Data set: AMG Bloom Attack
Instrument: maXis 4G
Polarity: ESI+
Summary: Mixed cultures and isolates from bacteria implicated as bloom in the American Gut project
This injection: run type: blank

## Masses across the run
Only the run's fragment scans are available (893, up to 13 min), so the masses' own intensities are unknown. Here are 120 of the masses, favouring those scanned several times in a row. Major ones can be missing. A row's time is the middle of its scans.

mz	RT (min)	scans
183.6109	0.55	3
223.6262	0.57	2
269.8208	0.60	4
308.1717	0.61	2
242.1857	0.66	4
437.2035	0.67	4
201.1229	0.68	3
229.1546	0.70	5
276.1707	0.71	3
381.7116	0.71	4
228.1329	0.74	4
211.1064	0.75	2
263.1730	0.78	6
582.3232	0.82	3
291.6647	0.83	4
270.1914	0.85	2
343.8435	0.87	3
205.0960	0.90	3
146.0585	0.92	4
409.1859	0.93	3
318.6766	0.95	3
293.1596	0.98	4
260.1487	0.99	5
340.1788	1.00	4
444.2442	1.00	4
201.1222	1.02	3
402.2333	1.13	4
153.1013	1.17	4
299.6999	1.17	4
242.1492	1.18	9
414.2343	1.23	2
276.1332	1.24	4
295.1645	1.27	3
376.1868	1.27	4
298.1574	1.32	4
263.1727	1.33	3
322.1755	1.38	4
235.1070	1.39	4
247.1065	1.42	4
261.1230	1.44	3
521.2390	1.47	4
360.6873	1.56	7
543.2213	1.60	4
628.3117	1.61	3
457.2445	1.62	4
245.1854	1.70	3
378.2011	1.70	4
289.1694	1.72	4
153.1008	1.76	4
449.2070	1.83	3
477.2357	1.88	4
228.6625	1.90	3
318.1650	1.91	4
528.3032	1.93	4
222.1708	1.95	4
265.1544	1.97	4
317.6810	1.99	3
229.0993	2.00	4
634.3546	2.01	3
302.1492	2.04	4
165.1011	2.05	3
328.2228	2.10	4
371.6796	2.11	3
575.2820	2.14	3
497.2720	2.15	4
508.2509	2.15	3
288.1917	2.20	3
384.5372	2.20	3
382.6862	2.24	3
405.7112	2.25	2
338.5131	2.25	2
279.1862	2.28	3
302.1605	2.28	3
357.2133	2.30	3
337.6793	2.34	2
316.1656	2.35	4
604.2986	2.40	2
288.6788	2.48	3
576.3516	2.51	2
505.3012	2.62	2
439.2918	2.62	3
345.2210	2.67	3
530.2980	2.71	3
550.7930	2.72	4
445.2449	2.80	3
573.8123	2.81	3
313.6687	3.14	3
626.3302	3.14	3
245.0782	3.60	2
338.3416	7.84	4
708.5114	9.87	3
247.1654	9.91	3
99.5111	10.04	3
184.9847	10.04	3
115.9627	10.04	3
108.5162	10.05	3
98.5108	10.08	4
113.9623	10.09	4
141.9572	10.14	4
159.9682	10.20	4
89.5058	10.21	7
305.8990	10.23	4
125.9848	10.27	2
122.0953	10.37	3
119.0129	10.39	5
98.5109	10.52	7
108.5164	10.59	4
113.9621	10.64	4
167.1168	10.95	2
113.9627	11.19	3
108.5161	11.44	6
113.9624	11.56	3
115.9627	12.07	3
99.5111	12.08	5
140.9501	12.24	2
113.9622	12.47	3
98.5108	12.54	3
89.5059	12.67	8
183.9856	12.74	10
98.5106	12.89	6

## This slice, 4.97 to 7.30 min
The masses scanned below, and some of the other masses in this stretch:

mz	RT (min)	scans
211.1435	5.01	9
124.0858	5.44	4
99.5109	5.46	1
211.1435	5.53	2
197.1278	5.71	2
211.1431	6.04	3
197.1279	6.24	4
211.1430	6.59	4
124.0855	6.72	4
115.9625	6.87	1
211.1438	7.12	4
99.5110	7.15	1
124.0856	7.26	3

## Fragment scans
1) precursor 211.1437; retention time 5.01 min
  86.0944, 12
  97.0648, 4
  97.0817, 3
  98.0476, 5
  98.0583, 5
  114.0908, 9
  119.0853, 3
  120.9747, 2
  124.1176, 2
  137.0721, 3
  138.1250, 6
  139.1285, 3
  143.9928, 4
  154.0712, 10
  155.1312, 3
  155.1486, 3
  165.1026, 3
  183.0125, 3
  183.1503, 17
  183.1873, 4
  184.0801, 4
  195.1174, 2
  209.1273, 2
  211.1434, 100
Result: [M+H]+ of C11H18N2O2; a weak lead is Cyclo(proline-leucine), CC(C)CC1NC(=O)C2CCCN2C1=O or something close to it.

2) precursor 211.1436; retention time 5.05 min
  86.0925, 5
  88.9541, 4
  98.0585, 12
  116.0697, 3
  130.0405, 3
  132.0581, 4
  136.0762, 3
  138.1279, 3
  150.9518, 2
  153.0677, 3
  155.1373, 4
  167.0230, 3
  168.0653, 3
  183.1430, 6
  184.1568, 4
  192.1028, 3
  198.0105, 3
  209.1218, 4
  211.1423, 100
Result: Ion formula C11H19N2O2+; adduct and structure open. This scan alone may not settle the call.

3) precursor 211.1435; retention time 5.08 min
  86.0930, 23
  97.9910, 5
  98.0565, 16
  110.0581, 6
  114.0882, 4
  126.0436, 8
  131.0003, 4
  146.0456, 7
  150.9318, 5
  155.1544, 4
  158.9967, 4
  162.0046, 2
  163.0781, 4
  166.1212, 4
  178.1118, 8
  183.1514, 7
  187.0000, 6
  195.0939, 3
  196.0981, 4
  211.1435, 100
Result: Ion formula C11H19N2O2+; adduct and structure open. This scan alone may not settle the call.

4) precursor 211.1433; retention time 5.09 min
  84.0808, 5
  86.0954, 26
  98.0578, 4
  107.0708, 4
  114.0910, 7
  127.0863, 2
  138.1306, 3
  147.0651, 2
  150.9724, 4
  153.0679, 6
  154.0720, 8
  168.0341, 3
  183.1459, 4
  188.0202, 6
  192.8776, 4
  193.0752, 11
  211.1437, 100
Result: [M+H]+ of C11H18N2O2; a weak lead is Cyclo(proline-leucine), CC(C)CC1NC(=O)C2CCCN2C1=O or something close to it.

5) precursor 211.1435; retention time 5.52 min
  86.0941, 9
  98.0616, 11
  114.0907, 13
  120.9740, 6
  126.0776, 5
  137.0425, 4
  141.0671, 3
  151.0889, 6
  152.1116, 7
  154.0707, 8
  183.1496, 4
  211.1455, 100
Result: [M+H]+ of C11H18N2O2; a weak lead is Cyclo(proline-leucine), CC(C)CC1NC(=O)C2CCCN2C1=O or something close to it.

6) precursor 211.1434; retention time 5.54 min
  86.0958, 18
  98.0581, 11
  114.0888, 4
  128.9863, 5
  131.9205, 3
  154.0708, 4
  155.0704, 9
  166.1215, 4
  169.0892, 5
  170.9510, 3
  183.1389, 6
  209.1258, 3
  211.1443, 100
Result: Ion formula C11H19N2O2+; adduct and structure open. This scan alone may not settle the call.

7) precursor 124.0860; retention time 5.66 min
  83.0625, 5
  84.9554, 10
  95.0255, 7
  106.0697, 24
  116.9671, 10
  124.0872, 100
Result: Ion formula C6H10N3+; adduct and structure open. This scan alone may not settle the call.

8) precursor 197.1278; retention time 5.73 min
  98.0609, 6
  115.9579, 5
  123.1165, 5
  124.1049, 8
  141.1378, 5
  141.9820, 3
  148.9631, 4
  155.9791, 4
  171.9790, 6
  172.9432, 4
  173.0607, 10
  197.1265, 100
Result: Tentative composition C10H17N2O2+. This scan alone may not settle the call.

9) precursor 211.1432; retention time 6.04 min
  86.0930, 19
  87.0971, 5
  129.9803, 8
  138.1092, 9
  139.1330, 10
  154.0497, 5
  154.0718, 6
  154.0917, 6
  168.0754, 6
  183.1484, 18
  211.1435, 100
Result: Ion formula C11H19N2O2+; adduct and structure open. This scan alone may not settle the call.

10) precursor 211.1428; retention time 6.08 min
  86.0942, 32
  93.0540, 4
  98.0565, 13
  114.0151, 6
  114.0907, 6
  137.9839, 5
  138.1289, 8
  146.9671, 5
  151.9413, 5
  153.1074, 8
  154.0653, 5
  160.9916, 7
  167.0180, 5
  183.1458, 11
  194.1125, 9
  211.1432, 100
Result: Tentative composition C11H19N2O2+.

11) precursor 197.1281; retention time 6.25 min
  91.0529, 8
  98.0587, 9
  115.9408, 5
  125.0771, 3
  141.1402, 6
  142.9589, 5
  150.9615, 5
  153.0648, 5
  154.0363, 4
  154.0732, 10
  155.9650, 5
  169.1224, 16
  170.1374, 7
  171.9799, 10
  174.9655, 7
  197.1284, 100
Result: Tentative composition C10H17N2O2+. This scan alone may not settle the call.

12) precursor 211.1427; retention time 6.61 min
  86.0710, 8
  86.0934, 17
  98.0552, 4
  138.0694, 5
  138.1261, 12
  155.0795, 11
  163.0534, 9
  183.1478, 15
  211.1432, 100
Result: C11H19N2O2+; most likely C11H18N2O2 as [M+H]+. No structure assigned. (p = 0.74). Likely class: Carboxylic acids and derivatives.
Structure candidates for C11H18N2O2 [M+H]+, most likely first:
Cyclo(proline-leucine), CC(C)CC1NC(=O)C2CCCN2C1=O (34%)
other (66%)
Peak formulas, by exact mass:
m/z 211.1432 C11H19N2O2+ precursor
m/z 183.1478 C10H19N2O+ (loss of CO)
m/z 155.0795 C7H11N2O2+ (loss of C4H8)
m/z 138.1261 C9H16N+ (loss of C2H3NO2)

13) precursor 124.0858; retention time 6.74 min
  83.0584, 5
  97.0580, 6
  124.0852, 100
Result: Ion formula C6H10N3+; adduct and structure open. This scan alone may not settle the call.

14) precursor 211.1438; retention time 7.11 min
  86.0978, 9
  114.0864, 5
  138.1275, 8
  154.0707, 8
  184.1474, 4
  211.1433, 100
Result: [M+H]+ of C11H18N2O2; a weak lead is Cyclo(proline-leucine), CC(C)CC1NC(=O)C2CCCN2C1=O or something close to it.

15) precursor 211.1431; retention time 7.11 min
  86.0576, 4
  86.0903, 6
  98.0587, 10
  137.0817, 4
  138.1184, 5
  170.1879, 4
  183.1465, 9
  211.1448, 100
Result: Ion formula C11H19N2O2+; adduct and structure open. This scan alone may not settle the call.

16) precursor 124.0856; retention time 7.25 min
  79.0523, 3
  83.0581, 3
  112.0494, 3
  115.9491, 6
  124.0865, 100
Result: Ion formula C6H10N3+; adduct and structure open. This scan alone may not settle the call.

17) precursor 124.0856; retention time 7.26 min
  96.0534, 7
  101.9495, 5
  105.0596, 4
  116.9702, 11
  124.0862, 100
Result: Tentative composition C6H10N3+. This scan alone may not settle the call.

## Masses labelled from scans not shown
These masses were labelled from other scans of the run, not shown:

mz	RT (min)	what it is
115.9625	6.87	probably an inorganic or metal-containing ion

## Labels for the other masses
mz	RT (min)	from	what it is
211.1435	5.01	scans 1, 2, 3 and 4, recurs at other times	tentatively Cyclo(proline-leucine) or an isomer, C11H18N2O2 [M+H]+ (perhaps background, or a peak's tail)
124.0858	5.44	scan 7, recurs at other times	probably C6H10N3+ (perhaps background, or a peak's tail)
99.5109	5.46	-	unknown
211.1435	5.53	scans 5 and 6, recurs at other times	tentatively Cyclo(proline-leucine) or an isomer, C11H18N2O2 [M+H]+ (perhaps background, or a peak's tail)
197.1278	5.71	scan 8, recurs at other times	tentatively C10H17N2O2+ (perhaps background, or a peak's tail)
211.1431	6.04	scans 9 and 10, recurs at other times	probably C11H19N2O2+ (perhaps background, or a peak's tail)
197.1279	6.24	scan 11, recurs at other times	tentatively C10H17N2O2+ (perhaps background, or a peak's tail)
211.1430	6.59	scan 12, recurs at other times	probably C11H18N2O2 [M+H]+ (perhaps background, or a peak's tail)
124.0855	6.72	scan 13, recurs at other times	probably C6H10N3+ (perhaps background, or a peak's tail)
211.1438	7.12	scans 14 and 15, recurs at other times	tentatively Cyclo(proline-leucine) or an isomer, C11H18N2O2 [M+H]+ (perhaps background, or a peak's tail)
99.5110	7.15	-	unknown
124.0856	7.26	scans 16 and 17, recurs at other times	probably C6H10N3+ (perhaps background, or a peak's tail)